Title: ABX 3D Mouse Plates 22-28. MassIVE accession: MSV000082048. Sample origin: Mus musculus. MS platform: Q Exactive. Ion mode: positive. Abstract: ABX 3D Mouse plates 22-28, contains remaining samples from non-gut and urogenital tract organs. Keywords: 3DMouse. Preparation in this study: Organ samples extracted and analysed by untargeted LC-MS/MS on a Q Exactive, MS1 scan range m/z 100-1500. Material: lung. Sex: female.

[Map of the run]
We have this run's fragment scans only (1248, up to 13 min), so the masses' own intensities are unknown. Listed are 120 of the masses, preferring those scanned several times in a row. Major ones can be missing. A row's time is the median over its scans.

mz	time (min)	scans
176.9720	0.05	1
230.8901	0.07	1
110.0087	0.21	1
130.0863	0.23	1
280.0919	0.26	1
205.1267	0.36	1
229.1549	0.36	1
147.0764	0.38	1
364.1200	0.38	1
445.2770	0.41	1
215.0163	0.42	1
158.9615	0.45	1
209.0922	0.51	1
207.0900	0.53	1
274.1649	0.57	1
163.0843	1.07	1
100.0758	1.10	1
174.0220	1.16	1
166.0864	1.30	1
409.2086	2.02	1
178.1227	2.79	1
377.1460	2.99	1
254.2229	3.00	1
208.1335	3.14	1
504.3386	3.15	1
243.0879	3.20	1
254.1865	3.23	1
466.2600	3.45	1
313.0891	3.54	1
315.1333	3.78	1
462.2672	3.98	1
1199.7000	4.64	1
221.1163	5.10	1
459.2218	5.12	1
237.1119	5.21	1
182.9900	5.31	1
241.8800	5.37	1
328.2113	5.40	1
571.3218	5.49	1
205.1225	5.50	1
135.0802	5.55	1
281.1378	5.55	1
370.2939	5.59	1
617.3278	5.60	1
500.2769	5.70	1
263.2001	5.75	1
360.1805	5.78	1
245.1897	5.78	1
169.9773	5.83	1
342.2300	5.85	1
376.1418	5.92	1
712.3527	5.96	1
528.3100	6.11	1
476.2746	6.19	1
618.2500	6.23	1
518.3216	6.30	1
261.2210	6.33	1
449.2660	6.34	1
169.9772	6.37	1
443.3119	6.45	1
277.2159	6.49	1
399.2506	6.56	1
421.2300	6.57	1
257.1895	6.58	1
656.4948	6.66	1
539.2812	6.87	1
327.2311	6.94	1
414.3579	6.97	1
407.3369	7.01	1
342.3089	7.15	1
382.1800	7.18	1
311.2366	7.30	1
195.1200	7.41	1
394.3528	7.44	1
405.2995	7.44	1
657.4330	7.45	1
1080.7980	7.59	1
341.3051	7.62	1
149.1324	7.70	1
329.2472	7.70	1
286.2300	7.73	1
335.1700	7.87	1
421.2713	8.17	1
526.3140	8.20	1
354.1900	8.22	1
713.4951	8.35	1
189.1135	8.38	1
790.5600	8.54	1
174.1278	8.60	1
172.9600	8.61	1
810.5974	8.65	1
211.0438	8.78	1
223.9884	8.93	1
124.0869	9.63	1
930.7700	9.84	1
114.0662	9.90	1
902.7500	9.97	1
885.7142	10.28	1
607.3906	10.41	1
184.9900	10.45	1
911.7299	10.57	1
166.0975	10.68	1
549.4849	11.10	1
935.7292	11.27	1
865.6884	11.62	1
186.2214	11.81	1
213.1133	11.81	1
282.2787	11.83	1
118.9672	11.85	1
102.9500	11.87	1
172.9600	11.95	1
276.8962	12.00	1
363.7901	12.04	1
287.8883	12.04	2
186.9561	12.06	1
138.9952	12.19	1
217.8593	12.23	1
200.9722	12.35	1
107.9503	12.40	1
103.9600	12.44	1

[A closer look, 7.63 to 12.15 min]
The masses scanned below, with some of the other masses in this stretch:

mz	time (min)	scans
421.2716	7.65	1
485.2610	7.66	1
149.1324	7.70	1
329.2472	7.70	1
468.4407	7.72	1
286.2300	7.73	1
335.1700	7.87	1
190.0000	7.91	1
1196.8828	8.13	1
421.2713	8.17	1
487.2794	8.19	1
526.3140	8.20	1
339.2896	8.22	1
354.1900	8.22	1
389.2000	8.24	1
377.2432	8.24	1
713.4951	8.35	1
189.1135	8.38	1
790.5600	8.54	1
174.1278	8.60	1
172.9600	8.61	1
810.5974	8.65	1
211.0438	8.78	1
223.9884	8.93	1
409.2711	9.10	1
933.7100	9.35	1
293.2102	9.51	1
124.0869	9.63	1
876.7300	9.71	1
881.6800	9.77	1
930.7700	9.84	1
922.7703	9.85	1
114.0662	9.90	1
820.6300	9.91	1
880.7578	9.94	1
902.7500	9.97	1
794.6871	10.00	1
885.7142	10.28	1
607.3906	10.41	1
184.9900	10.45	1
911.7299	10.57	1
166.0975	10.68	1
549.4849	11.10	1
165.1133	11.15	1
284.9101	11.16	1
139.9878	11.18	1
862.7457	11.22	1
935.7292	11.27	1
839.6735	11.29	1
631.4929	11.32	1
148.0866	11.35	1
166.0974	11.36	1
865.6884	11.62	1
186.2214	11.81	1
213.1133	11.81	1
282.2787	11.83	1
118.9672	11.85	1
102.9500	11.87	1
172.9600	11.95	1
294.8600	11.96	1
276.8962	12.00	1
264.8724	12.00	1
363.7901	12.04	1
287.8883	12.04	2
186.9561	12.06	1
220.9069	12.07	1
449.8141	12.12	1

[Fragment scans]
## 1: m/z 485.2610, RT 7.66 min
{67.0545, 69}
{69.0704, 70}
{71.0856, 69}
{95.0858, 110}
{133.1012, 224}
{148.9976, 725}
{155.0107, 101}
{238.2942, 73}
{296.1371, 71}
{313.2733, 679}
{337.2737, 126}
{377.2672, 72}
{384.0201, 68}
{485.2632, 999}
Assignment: Ion formula probably C23H43NaO7P+. A better scan would help confirm this. Estimated probability 0.58.
Possible structures for C23H43O7P [M+Na]+ (probability): CCCCCC=CCC=CCCCCCCCC(=O)OCC(O)COP(=O)(O)OCC 19%; CCCCCC=CCC=CCCCCCCCC(=O)OCC(O)COP(=O)(OC)OC (in silico) 5%; not listed 76%
Peak formulas, by exact mass: m/z 67.0545 C5H7+; m/z 69.0704 C5H9+; m/z 71.0856 C5H11+; m/z 95.0858 C7H11+; m/z 133.1012 C10H13+; m/z 148.9976 C2H7NaO4P+; m/z 313.2733 C19H37O3+; m/z 337.2737 C21H37O3+; m/z 485.2632 precursor

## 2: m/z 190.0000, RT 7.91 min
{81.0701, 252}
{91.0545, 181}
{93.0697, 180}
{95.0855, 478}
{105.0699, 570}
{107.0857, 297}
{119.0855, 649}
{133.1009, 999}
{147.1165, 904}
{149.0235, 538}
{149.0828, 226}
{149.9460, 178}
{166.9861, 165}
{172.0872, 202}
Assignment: Reads as inorganic or metal-containing ion. A better scan would help confirm this. Estimated probability 0.68.

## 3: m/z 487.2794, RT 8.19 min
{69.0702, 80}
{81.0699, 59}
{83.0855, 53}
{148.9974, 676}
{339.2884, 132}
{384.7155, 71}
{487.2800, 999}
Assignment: Tentatively CCCCCCCCC=CCCCCCCCC(=O)OCC(O)COP(=O)(O)OCC or a related isomer (C23H45O7P, [M+Na]+). Estimated probability 0.51. Likely class: Glycerophospholipids.
Possible structures for C23H45O7P [M+Na]+ (probability): CCCCCCCCC=CCCCCCCCC(=O)OCC(O)COP(=O)(O)OCC 25%; CCCCCCCCC=CCCCCCCCC(=O)OCC(O)COP(=O)(OC)OC 12%; CCCCCCCCC=CCCCCCCCC(=O)OC(CO)COP(=O)(O)OCC (in silico) 3%; not listed 60%
Peak formulas, by exact mass: m/z 69.0702 C5H9+; m/z 81.0699 C6H9+; m/z 83.0855 C6H11+; m/z 148.9974 C2H7NaO4P+; m/z 487.2800 precursor

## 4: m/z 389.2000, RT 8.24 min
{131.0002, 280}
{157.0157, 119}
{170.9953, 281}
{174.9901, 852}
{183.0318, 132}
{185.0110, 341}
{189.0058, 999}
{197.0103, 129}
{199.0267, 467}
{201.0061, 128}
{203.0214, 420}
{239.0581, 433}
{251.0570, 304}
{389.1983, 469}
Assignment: Reads as metal adduct ion. Estimated probability 0.86.

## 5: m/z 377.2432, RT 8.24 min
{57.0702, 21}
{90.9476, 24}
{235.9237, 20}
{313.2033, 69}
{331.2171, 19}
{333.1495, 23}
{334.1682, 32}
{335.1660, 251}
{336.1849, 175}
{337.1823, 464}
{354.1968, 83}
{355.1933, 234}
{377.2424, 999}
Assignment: Ion formula probably C21H33N2O4+. A better scan would help confirm this. Much of the strong signal is not assigned to this ion.

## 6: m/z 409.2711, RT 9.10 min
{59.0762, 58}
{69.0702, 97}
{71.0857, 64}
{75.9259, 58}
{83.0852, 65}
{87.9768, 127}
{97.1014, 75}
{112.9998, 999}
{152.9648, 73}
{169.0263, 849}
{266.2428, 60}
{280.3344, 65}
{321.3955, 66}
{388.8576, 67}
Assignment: Likely formula C20H41O6P ([M+H]+, ion C20H42O6P+). Estimated probability 0.86.
Possible structures for C20H41O6P [M+H]+ (probability): CCCCCCCCCCCCCCCC1OCC(COP(=O)(O)OC)O1 (in silico) 19%; not listed 81%
Peak formulas, by exact mass: m/z 69.0702 C5H9+; m/z 71.0857 C5H11+; m/z 83.0852 C6H11+; m/z 97.1014 C7H13+; m/z 112.9998 CH6O4P+; m/z 169.0263 C4H10O5P+

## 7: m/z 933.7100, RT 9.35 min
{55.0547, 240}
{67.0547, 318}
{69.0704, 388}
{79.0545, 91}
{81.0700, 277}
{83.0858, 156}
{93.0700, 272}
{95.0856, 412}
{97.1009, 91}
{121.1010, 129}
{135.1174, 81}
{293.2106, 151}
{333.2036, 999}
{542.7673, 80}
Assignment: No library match. No confident formula. Low-mass fragments fit 135.1174 C10H15+, 121.1010 C9H13+, 97.1009 C7H13+, 95.0856 C7H11+, 93.0700 C7H9+, 83.0858 C6H11+, 81.0700 C6H9+, 79.0545 C6H7+, 69.0704 C5H9+, 67.0547 C5H7+, 55.0547 C4H7+.

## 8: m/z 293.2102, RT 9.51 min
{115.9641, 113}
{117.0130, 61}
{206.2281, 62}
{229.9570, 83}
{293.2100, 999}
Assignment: Ion formula probably C18H29O3+. Possibly formed in the source.

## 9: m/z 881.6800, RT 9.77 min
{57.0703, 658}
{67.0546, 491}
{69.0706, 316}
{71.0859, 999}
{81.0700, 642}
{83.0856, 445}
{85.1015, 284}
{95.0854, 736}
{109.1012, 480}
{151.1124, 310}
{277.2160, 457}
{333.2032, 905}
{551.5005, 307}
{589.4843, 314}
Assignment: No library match. No confident formula. Low-mass fragments fit 151.1124 C10H15O+, 109.1012 C8H13+, 95.0854 C7H11+, 85.1015 C6H13+, 83.0856 C6H11+, 81.0700 C6H9+, 71.0859 C5H11+, 69.0706 C5H9+, 67.0546 C5H7+, 57.0703 C4H9+.

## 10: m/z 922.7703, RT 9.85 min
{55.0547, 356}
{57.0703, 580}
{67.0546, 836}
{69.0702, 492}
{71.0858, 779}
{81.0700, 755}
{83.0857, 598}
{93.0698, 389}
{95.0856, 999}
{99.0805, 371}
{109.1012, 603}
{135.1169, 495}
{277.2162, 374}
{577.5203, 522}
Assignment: Ion formula probably C55H104NO9+. This ion alone may not settle the call. Estimated probability 0.80.
Peak formulas, by exact mass: m/z 55.0547 C4H7+; m/z 57.0703 C4H9+; m/z 67.0546 C5H7+; m/z 69.0702 C5H9+; m/z 71.0858 C5H11+; m/z 81.0700 C6H9+; m/z 83.0857 C6H11+; m/z 93.0698 C7H9+; m/z 95.0856 C7H11+; m/z 99.0805 C6H11O+; m/z 109.1012 C8H13+; m/z 135.1169 C10H15+; m/z 277.2162 C18H29O2+; m/z 577.5203 C37H69O4+

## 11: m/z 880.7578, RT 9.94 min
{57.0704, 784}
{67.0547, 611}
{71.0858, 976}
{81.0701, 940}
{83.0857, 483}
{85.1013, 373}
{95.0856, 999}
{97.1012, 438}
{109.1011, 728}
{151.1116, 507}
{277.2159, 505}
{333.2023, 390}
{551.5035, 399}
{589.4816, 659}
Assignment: Ion formula probably C53H102NO8+.
Peak formulas, by exact mass: m/z 57.0704 C4H9+; m/z 67.0547 C5H7+; m/z 71.0858 C5H11+; m/z 81.0701 C6H9+; m/z 83.0857 C6H11+; m/z 85.1013 C6H13+; m/z 95.0856 C7H11+; m/z 97.1012 C7H13+; m/z 109.1011 C8H13+; m/z 151.1116 C10H15O+; m/z 277.2159 C18H29O2+; m/z 551.5035 C35H67O4+

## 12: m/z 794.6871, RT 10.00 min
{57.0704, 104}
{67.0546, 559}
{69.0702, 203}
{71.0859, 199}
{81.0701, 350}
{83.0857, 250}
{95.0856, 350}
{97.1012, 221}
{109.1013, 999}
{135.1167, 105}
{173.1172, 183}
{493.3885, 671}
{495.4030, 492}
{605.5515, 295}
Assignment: Ion formula probably C48H92NO7+.
Peak formulas, by exact mass: m/z 57.0704 C4H9+; m/z 67.0546 C5H7+; m/z 69.0702 C5H9+; m/z 71.0859 C5H11+; m/z 81.0701 C6H9+; m/z 83.0857 C6H11+; m/z 95.0856 C7H11+; m/z 97.1012 C7H13+; m/z 109.1013 C8H13+; m/z 135.1167 C10H15+; m/z 173.1172 C9H17O3+; m/z 493.3885 C30H53O5+; m/z 495.4030 C30H55O5+; m/z 605.5515 C39H73O4+

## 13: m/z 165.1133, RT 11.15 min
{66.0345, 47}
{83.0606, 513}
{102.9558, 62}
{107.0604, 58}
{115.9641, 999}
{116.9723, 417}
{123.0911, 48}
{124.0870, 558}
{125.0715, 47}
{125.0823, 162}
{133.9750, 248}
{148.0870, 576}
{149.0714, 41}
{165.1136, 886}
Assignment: Ion formula probably C8H13N4+. Estimated probability 0.88.
Peak formulas, by exact mass: m/z 66.0345 C4H4N+; m/z 83.0606 C4H7N2+; m/z 107.0604 C6H7N2+; m/z 123.0911 C7H11N2+; m/z 124.0870 C6H10N3+; m/z 125.0823 C5H9N4+; m/z 148.0870 C8H10N3+; m/z 165.1136 precursor

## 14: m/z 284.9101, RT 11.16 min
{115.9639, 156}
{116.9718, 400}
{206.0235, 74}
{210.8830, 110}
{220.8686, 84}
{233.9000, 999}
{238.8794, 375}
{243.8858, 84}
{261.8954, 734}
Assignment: Reads as inorganic or metal-containing ion. Estimated probability 0.80.

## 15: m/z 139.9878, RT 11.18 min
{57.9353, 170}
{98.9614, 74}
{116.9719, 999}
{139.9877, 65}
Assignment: Reads as inorganic or metal-containing ion. Estimated probability 0.80.

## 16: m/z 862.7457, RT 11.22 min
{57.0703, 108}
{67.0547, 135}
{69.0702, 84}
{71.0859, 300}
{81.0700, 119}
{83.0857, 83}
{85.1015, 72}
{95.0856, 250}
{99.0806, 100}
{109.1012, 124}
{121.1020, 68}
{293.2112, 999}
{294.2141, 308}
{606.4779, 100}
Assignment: Ion formula probably C53H100NO7+. This ion alone may not settle the call. Estimated probability 0.54.
Peak formulas, by exact mass: m/z 57.0703 C4H9+; m/z 67.0547 C5H7+; m/z 69.0702 C5H9+; m/z 71.0859 C5H11+; m/z 81.0700 C6H9+; m/z 83.0857 C6H11+; m/z 85.1015 C6H13+; m/z 95.0856 C7H11+; m/z 99.0806 C6H11O+; m/z 109.1012 C8H13+; m/z 121.1020 C9H13+; m/z 293.2112 C18H29O3+

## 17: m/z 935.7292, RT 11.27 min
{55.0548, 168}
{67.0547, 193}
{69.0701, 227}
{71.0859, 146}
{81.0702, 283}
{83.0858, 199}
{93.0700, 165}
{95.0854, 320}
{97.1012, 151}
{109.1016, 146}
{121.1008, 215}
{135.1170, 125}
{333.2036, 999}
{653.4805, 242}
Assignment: Ion formula probably C57H100NaO8+.
Peak formulas, by exact mass: m/z 55.0548 C4H7+; m/z 67.0547 C5H7+; m/z 69.0701 C5H9+; m/z 71.0859 C5H11+; m/z 81.0702 C6H9+; m/z 83.0858 C6H11+; m/z 93.0700 C7H9+; m/z 95.0854 C7H11+; m/z 97.1012 C7H13+; m/z 109.1016 C8H13+; m/z 121.1008 C9H13+; m/z 135.1170 C10H15+; m/z 333.2036 C18H30NaO4+; m/z 653.4805 C41H65O6+

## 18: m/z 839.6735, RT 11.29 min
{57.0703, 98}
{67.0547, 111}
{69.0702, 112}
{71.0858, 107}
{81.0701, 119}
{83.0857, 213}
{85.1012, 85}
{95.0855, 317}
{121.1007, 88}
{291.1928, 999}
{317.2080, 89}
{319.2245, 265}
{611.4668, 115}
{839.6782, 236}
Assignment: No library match. No confident formula. Low-mass fragments fit 121.1007 C9H13+, 95.0855 C7H11+, 85.1012 C6H13+, 83.0857 C6H11+, 81.0701 C6H9+, 71.0858 C5H11+, 69.0702 C5H9+, 67.0547 C5H7+, 57.0703 C4H9+.

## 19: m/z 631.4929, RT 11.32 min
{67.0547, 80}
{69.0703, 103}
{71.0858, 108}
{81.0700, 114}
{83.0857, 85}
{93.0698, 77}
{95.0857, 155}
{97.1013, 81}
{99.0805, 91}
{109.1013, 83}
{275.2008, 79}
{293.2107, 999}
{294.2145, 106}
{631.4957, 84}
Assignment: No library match. Candidate ion formulas, none certain: C39H67O6+, score 0.85. The first would be C39H66O6 as [M+H]+. Under C39H67O6+: assigned ions: 293.2107 C18H29O3+, 275.2008 C18H27O2+, 109.1013 C8H13+, 99.0805 C6H11O+, 97.1013 C7H13+, 95.0857 C7H11+, 93.0698 C7H9+, 83.0857 C6H11+, 81.0700 C6H9+, 71.0858 C5H11+, 69.0703 C5H9+, 67.0547 C5H7+.

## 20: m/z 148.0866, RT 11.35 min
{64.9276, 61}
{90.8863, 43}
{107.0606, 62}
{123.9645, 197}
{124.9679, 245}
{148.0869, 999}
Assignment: Composition C8H10N3+; not identified further. A better scan would help confirm this.

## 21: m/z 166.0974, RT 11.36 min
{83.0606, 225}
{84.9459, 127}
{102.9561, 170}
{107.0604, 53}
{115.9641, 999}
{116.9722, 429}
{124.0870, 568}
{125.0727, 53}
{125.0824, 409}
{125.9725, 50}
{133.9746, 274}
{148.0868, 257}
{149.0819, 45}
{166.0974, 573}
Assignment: Composition C8H12N3O+; not identified further. A better scan would help confirm this.

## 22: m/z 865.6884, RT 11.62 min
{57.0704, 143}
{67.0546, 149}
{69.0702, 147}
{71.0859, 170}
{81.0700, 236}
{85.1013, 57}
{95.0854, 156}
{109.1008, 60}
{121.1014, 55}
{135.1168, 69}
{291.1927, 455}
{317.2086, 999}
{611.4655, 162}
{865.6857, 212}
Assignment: Ion formula probably C53H94NaO7+.
Peak formulas, by exact mass: m/z 57.0704 C4H9+; m/z 67.0546 C5H7+; m/z 69.0702 C5H9+; m/z 71.0859 C5H11+; m/z 81.0700 C6H9+; m/z 85.1013 C6H13+; m/z 95.0854 C7H11+; m/z 109.1008 C8H13+; m/z 121.1014 C9H13+; m/z 135.1168 C10H15+; m/z 291.1927 C16H28NaO3+; m/z 317.2086 C18H30NaO3+; m/z 865.6857 precursor

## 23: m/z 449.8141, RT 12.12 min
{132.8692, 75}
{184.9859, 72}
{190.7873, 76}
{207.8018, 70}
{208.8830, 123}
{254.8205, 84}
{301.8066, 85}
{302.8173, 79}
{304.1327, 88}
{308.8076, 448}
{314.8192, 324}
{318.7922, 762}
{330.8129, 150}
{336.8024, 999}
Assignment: Reads as inorganic or metal-containing ion. Estimated probability 0.80.

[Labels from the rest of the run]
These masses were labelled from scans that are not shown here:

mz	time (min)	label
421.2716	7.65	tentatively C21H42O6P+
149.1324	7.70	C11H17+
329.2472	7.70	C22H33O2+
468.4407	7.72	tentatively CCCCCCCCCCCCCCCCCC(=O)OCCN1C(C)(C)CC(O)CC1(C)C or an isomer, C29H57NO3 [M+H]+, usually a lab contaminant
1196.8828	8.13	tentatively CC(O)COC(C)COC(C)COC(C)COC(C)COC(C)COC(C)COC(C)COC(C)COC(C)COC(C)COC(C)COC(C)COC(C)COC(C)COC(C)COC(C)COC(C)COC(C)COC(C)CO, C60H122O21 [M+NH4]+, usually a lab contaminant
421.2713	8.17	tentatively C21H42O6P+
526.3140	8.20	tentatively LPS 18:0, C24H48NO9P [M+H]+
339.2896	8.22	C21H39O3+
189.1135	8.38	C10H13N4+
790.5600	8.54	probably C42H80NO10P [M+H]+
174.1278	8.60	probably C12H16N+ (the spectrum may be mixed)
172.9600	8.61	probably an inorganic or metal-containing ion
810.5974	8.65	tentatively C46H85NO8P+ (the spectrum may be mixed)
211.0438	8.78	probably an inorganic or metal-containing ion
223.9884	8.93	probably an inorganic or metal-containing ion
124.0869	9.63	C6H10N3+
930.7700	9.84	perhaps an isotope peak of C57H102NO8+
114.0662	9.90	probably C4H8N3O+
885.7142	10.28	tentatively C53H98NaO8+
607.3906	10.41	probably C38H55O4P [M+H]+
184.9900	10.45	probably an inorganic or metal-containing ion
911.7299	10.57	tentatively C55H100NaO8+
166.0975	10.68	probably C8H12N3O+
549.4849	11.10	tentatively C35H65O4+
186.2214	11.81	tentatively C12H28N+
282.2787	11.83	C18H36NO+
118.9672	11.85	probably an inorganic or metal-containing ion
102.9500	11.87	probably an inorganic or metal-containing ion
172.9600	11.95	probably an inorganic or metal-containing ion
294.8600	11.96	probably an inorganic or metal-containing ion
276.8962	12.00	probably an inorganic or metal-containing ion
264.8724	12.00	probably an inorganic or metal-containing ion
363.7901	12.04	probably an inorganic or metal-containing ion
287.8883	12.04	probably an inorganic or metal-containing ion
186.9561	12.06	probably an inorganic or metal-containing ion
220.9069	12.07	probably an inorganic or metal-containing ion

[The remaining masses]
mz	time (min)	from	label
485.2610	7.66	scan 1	tentatively C23H43NaO7P+
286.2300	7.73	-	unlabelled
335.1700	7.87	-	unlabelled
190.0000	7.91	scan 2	probably an inorganic or metal-containing ion
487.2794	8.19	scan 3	tentatively CCCCCCCCC=CCCCCCCCC(=O)OCC(O)COP(=O)(O)OCC or an isomer, C23H45O7P [M+Na]+
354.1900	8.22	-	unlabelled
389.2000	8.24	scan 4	probably a metal adduct ion
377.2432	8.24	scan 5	tentatively C21H33N2O4+ (the spectrum may be mixed)
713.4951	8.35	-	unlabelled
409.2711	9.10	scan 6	probably C20H41O6P [M+H]+
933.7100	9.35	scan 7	unlabelled
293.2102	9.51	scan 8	tentatively C18H29O3+
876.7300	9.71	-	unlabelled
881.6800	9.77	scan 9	unlabelled
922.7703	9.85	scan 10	tentatively C55H104NO9+
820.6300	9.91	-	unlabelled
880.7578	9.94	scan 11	tentatively C53H102NO8+
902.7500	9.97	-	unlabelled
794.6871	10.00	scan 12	tentatively C48H92NO7+
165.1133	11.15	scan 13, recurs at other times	tentatively C8H13N4+ (perhaps background, or a peak's tail)
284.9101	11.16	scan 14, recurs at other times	probably an inorganic or metal-containing ion (perhaps background, or a peak's tail)
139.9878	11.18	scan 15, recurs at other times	probably an inorganic or metal-containing ion (perhaps background, or a peak's tail)
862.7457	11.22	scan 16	tentatively C53H100NO7+
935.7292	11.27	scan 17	tentatively C57H100NaO8+
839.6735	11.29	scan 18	unlabelled
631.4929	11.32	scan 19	unlabelled
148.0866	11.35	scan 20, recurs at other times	probably C8H10N3+ (perhaps background, or a peak's tail)
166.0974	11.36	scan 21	probably C8H12N3O+
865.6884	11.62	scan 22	tentatively C53H94NaO7+
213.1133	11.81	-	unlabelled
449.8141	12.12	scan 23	probably an inorganic or metal-containing ion